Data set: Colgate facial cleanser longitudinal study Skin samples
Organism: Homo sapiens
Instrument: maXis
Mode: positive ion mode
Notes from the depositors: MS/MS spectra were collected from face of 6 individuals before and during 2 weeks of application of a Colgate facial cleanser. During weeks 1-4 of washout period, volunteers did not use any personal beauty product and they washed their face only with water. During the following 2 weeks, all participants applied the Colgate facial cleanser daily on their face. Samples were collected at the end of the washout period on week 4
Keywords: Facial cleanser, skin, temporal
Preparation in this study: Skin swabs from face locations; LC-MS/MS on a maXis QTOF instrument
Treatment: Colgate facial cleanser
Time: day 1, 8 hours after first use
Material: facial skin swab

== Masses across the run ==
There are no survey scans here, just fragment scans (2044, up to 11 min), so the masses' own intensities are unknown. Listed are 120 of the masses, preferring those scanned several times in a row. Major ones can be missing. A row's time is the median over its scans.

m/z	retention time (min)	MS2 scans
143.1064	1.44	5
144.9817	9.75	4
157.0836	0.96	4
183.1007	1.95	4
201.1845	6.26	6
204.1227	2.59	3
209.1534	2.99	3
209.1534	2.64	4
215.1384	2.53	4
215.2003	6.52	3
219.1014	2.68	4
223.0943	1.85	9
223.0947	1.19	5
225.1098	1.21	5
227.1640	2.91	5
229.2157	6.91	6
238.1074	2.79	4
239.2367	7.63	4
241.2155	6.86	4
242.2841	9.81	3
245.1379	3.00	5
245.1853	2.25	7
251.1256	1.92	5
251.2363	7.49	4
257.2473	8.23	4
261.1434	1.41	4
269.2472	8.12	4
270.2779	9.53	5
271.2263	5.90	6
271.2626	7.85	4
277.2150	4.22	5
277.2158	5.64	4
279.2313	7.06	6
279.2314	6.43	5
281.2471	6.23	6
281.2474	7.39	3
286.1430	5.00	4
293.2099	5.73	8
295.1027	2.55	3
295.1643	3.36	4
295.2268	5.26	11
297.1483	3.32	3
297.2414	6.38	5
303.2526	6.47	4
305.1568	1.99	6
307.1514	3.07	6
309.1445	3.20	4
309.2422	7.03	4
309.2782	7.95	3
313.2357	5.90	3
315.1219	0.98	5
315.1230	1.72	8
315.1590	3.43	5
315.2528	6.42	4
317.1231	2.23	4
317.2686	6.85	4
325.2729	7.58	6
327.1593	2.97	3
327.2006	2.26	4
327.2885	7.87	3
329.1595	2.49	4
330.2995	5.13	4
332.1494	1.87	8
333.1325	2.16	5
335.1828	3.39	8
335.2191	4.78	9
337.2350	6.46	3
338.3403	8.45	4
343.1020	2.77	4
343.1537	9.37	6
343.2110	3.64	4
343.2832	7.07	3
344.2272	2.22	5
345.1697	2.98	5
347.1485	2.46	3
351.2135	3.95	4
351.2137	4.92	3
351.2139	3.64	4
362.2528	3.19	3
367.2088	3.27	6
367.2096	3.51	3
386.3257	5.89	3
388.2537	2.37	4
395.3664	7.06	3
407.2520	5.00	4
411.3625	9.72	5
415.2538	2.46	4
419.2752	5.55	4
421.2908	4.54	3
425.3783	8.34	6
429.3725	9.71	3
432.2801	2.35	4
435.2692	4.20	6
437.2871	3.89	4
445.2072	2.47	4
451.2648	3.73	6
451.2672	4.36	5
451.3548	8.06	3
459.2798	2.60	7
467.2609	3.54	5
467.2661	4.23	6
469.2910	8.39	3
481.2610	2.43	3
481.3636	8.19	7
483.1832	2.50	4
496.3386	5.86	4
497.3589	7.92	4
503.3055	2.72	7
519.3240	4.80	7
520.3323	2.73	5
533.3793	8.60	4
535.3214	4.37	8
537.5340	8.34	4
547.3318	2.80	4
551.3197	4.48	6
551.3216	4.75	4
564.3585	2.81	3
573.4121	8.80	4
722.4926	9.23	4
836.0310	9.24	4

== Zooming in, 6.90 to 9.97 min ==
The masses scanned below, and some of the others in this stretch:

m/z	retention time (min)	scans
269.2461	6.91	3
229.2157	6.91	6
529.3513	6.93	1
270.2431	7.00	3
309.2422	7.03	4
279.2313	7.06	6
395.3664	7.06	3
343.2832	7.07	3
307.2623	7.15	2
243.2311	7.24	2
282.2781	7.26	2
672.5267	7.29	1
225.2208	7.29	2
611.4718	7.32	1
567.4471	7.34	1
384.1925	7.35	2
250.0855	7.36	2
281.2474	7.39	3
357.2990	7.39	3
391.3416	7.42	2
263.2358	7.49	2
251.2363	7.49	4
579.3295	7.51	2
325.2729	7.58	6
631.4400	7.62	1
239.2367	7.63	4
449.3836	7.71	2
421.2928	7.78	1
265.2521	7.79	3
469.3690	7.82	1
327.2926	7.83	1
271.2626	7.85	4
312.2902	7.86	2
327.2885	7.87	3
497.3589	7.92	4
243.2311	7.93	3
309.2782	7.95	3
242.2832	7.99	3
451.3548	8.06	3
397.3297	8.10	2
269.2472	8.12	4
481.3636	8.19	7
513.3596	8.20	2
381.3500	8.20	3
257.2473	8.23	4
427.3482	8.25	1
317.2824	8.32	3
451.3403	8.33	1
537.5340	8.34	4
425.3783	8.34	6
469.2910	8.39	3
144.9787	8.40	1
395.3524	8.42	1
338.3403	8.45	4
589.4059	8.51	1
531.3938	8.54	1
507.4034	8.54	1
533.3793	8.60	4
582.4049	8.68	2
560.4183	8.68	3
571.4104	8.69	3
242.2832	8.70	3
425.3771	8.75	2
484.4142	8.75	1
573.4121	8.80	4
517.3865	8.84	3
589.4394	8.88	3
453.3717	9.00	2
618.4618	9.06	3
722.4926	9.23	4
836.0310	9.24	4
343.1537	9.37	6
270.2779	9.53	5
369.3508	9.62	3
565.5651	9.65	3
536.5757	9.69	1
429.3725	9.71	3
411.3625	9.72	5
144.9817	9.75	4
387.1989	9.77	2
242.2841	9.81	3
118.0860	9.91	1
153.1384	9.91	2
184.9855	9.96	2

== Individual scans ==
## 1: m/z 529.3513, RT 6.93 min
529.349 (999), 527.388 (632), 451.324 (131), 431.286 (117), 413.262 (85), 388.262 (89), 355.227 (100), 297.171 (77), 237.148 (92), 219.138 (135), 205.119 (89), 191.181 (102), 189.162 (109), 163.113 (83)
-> Tentative composition C32H49O6+. The call may need more than this one scan. Estimated probability 0.58.
Fragment ions: 189.162 C14H21+; 191.181 C14H23+; 219.138 C14H19O2+; 237.148 C14H21O3+; 297.171 C16H25O5+; 355.227 C23H31O3+; 451.324 C30H43O3+; 529.349 precursor

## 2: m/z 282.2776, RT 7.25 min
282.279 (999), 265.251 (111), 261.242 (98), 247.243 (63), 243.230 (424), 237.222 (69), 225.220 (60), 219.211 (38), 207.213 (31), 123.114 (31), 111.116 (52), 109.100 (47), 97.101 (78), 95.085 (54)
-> Composition C18H36NO+; not identified further. Estimated probability 0.98.
Fragment ions: 95.085 C7H11+; 97.101 C7H13+; 109.100 C8H13+; 111.116 C8H15+; 219.211 C16H27+; 225.220 C15H29O+; 237.222 C16H29O+; 247.243 C18H31+; 265.251 C18H33O+; 282.279 precursor

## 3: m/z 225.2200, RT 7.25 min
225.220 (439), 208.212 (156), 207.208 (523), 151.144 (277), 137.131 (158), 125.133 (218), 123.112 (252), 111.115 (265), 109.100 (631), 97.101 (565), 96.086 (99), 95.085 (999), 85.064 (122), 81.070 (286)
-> Composition C15H29O+; not identified further. This scan alone may not settle the call. Estimated probability 0.97.
Fragment ions: 81.070 C6H9+; 85.064 C5H9O+; 95.085 C7H11+; 97.101 C7H13+; 109.100 C8H13+; 125.133 C9H17+; 225.220 precursor

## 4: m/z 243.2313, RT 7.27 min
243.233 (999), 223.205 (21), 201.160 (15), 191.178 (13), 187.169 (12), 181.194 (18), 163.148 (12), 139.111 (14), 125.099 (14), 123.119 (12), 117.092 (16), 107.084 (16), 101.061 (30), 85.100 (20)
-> C15H31O2+; most likely C15H30O2 as [M+H]+. No structure assigned. Estimated probability 0.87. Likely class: Fatty Acyls.
Ranked candidates for C15H30O2 [M+H]+: Methyl tetradecanoate, CCCCCCCCCCCCCC(=O)OC, p=38%; Tridecyl acetate, CCCCCCCCCCCCCOC(C)=O, p=7%; other, p=55%
Fragment ions: 85.100 C6H13+; 101.061 C5H9O2+; 107.084 C8H11+; 117.092 C6H13O2+; 163.148 C12H19+; 181.194 C13H25+; 187.169 C11H23O2+; 191.178 C14H23+; 243.233 precursor

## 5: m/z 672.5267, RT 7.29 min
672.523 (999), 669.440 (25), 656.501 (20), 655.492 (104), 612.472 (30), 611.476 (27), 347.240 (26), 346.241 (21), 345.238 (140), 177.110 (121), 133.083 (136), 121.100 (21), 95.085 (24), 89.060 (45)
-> Tentative composition C34H74NO11+. This scan alone may not settle the call.

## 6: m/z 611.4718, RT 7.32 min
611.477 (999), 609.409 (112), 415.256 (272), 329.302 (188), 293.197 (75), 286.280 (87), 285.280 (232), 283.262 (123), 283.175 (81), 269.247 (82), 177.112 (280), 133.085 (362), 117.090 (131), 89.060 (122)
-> C32H67O10+; most likely C32H66O10 as [M+H]+. No structure assigned. Estimated probability 0.82.
Ranked candidates for C32H66O10 [M+H]+: CCCCCCCCCCCCCCOCCOCCOCCOCCOCCOCCOCCOCCOCCO, p=38%; CC(C)(C)OCCCCCCCCCCCCOCCOCCOCCOCCOCCOCCOCCOCCO, p=9%; CCCCCCCCCCCCOCCCCOCCOCCOCCOCCOCCOCCOCCOCCO, p=5%; CCCCCCCCCCCCOCCC(C)OCCOCCOCCOCCOCCOCCOCCOCCO, p=4%; CCCCCCCCCCCCOCC(CC)OCCOCCOCCOCCOCCOCCOCCOCCO, p=4%; other, p=40%
Fragment ions: 89.060 C4H9O2+; 117.090 C6H13O2+; 133.085 C6H13O3+; 177.112 C8H17O4+; 269.247 C17H33O2+; 283.175 C12H27O7+; 283.262 C18H35O2+; 285.280 C18H37O2+; 293.197 C14H29O6+; 415.256 C18H39O10+; 611.477 precursor

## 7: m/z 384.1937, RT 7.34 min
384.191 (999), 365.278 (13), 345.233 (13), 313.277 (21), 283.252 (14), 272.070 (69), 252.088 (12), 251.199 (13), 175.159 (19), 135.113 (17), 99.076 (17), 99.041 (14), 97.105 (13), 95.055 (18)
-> Composition C24H27NNaO2+; not identified further. This ion alone may not settle the call.

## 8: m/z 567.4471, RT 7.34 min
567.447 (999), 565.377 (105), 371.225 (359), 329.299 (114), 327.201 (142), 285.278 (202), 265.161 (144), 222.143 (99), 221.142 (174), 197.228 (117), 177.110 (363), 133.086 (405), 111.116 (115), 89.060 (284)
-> Tentative composition C30H63O9+. Estimated probability 0.65.
Ranked candidates for C30H62O9 [M+H]+: CCCCCCCCCCCCCCOCCOCCOCCOCCOCCOCCOCCOCCO, p=38%; CC(C)(C)OCCCCCCCCCCCCOCCOCCOCCOCCOCCOCCOCCO, p=5%; CCCCCCCCOCCOCCOCCOCCOCCOCCOCCOOCCCCCCCC, p=3%; other, p=54%
Fragment ions: 89.060 C4H9O2+; 111.116 C8H15+; 133.086 C6H13O3+; 177.110 C8H17O4+; 285.278 C18H37O2+; 327.201 C14H31O8+; 371.225 C16H35O9+; 567.447 precursor

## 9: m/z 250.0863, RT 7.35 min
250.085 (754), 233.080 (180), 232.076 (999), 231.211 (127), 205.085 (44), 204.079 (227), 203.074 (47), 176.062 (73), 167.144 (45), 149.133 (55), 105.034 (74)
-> Tentative composition C16H12NO2+. This scan alone may not settle the call. Estimated probability 0.85.
Fragment ions: 105.034 C7H5O+; 204.079 C15H10N+; 232.076 C16H10NO+; 250.085 precursor

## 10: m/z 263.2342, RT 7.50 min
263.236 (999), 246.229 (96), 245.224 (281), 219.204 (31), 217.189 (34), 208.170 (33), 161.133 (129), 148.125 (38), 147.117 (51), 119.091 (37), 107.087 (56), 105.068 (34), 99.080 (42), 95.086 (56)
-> Composition C18H31O+; not identified further. This scan alone may not settle the call. Estimated probability 0.93.
Fragment ions: 95.086 C7H11+; 99.080 C6H11O+; 147.117 C11H15+; 161.133 C12H17+; 245.224 C18H29+; 263.236 precursor

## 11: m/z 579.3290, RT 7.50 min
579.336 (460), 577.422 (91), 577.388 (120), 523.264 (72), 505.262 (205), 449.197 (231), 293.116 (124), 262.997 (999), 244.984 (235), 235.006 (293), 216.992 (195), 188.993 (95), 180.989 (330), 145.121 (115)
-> Tentative composition C28H52O10P+. This scan alone may not settle the call.

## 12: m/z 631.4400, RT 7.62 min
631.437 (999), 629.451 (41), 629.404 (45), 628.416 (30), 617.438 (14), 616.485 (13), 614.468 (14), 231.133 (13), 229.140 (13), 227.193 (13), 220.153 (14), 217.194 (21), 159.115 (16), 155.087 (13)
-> Tentative composition C32H64NaO10+. This ion alone may not settle the call.

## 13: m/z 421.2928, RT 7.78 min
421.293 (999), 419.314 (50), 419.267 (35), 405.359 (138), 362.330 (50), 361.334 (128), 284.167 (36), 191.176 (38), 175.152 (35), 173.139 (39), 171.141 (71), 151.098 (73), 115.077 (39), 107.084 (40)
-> Tentative composition C23H42NaO5+. This ion alone may not settle the call.

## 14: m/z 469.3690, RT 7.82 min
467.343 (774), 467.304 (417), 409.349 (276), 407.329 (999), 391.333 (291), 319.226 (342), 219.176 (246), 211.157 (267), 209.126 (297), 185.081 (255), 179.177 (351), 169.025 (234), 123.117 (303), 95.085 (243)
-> Tentative composition C31H49O3+. This scan alone may not settle the call. Some main peaks are unassigned, so the spectrum may be mixed.

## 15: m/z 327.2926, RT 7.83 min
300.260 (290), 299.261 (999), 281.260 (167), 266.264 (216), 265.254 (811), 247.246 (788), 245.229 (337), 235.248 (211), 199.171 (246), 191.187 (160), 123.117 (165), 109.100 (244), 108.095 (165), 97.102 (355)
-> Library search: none. No formula scored well. Mass differences fit C2H4 to 299.261. Fragments with one fitting formula: 123.117 C9H15+, 97.102 C7H13+.

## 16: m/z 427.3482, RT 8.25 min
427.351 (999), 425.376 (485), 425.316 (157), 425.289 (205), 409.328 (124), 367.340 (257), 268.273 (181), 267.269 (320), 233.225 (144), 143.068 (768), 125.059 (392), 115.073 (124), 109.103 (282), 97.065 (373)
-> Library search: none. No formula scored well.

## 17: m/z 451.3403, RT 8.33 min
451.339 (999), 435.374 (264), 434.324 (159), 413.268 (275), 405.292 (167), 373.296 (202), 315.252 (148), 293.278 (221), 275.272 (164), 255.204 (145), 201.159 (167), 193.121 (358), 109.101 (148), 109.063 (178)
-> Tentative composition C27H47O5+.

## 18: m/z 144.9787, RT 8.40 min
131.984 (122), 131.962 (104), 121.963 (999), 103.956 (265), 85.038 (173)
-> Likely inorganic or metal-containing ion. Estimated probability 0.80.

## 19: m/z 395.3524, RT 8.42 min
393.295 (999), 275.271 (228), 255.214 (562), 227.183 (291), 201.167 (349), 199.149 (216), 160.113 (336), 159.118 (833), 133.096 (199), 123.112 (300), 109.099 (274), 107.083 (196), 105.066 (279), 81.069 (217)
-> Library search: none. No formula scored well. Fragments with one fitting formula: 159.118 C12H15+, 133.096 C5H13N2O2+, 81.069 C6H9+.

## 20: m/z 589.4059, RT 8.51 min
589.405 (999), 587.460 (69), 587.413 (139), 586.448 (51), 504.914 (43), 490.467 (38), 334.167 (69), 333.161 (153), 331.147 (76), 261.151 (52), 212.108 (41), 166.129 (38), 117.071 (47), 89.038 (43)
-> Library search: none. No formula scored well. Fragments with one fitting formula: 117.071 C9H9+, 89.038 C7H5+.

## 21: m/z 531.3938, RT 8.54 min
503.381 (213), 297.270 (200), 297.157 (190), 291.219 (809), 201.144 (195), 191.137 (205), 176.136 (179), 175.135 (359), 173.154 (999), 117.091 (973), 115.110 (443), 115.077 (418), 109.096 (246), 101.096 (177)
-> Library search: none. No formula scored well. Fragments with one fitting formula: 173.154 C10H21O2+.

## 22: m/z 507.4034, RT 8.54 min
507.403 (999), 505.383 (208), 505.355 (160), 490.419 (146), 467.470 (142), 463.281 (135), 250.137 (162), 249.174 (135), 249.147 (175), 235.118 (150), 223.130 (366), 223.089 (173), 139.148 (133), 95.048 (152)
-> Tentative composition C31H55O5+. Some main peaks are unassigned, so the spectrum may be mixed.

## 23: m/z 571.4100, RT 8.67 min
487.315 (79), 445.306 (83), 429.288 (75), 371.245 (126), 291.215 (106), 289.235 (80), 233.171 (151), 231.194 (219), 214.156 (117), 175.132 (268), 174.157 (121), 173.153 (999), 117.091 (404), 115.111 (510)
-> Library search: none. Candidate ion formulas, none certain: C34H55N2O5+, score 0.26.

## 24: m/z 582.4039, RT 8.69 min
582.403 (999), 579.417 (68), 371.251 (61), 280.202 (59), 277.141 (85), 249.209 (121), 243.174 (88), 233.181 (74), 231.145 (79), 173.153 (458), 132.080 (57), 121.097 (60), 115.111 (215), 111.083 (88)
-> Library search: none. No formula scored well. Fragments with one fitting formula: 132.080 C9H10N+, 121.097 C4H13N2O2+.

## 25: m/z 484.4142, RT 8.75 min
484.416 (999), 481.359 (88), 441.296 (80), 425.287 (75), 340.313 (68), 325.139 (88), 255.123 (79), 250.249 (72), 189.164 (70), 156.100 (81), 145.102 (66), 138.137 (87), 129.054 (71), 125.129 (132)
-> Composition C32H54NO2+; not identified further. This ion alone may not settle the call.

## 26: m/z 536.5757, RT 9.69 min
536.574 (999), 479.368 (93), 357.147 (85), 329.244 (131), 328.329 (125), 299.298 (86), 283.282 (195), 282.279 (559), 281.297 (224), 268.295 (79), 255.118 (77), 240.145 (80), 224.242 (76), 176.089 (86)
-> Tentative composition C36H74NO+.

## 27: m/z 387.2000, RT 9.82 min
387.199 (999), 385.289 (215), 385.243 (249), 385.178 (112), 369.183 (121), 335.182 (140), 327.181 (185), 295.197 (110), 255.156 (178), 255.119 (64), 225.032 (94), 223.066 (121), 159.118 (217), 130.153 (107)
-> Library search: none. No formula scored well. Mass differences fit C2H4O2 to 327.181, C5H8O4 to 255.156.

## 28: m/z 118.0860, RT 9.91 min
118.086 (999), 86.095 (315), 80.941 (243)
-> Tentative composition C5H12NO2+. This scan alone may not settle the call.

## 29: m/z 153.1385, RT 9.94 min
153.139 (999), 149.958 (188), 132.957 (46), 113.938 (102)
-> Tentative composition C9H17N2+. This scan alone may not settle the call.

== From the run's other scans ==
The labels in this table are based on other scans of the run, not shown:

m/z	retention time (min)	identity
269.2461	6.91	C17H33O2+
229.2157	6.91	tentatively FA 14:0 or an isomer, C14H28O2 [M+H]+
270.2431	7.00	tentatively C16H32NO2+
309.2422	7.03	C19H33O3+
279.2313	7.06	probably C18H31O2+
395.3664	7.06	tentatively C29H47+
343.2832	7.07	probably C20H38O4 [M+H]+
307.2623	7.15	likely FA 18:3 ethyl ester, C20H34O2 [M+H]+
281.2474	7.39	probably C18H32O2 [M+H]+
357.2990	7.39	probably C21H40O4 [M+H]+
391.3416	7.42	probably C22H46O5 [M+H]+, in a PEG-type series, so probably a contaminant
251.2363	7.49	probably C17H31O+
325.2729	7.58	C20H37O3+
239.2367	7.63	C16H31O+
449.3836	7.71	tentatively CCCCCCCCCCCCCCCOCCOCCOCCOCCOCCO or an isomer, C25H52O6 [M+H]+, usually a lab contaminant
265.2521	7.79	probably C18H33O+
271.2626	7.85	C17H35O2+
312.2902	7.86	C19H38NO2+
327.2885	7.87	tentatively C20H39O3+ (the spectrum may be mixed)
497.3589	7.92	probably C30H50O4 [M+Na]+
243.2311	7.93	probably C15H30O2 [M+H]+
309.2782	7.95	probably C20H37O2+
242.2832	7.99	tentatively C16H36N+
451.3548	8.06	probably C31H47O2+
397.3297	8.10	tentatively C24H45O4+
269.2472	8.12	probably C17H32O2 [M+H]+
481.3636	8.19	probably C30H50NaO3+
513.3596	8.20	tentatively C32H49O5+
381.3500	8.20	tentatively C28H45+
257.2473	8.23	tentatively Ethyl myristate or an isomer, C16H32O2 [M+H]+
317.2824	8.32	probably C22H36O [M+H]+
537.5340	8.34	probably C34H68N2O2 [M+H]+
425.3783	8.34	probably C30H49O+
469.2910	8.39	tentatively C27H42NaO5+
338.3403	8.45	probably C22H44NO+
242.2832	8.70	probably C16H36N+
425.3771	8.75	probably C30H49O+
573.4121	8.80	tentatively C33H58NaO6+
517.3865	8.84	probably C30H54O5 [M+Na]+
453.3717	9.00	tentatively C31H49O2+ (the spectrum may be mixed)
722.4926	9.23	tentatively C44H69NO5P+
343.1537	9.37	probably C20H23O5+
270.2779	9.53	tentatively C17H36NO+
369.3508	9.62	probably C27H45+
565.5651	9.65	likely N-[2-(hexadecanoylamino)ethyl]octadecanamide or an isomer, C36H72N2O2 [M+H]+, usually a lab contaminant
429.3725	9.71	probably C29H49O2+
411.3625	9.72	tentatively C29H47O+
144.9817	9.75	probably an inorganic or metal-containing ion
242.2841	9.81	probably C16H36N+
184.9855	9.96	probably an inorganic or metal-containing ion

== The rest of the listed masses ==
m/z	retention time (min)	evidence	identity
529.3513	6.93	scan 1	tentatively C32H49O6+
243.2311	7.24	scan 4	probably C15H30O2 [M+H]+
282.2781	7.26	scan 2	C18H36NO+
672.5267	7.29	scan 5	tentatively C34H74NO11+
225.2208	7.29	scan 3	probably C15H29O+
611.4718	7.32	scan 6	probably C32H66O10 [M+H]+, in a PEG-type series, so probably a contaminant
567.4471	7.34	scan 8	tentatively C30H63O9+, in a PEG-type series, so probably a contaminant
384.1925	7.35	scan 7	probably C24H27NNaO2+
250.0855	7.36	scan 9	tentatively C16H12NO2+
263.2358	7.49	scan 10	probably C18H31O+
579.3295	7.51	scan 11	tentatively C28H52O10P+
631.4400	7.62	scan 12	tentatively C32H64NaO10+
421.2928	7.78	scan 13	tentatively C23H42NaO5+
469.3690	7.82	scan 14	tentatively C31H49O3+ (the spectrum may be mixed)
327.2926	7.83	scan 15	no label
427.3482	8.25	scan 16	no label
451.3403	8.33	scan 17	tentatively C27H47O5+
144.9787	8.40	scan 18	probably an inorganic or metal-containing ion
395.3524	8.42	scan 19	no label
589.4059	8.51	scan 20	no label
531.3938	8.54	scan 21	no label
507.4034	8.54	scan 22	tentatively C31H55O5+ (the spectrum may be mixed)
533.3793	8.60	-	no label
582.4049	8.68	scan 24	no label
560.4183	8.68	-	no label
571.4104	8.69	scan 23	no label
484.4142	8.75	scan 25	probably C32H54NO2+
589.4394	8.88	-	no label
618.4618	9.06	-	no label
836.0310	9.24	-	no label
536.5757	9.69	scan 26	tentatively C36H74NO+
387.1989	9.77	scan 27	no label
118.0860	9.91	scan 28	tentatively C5H12NO2+
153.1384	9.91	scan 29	tentatively C9H17N2+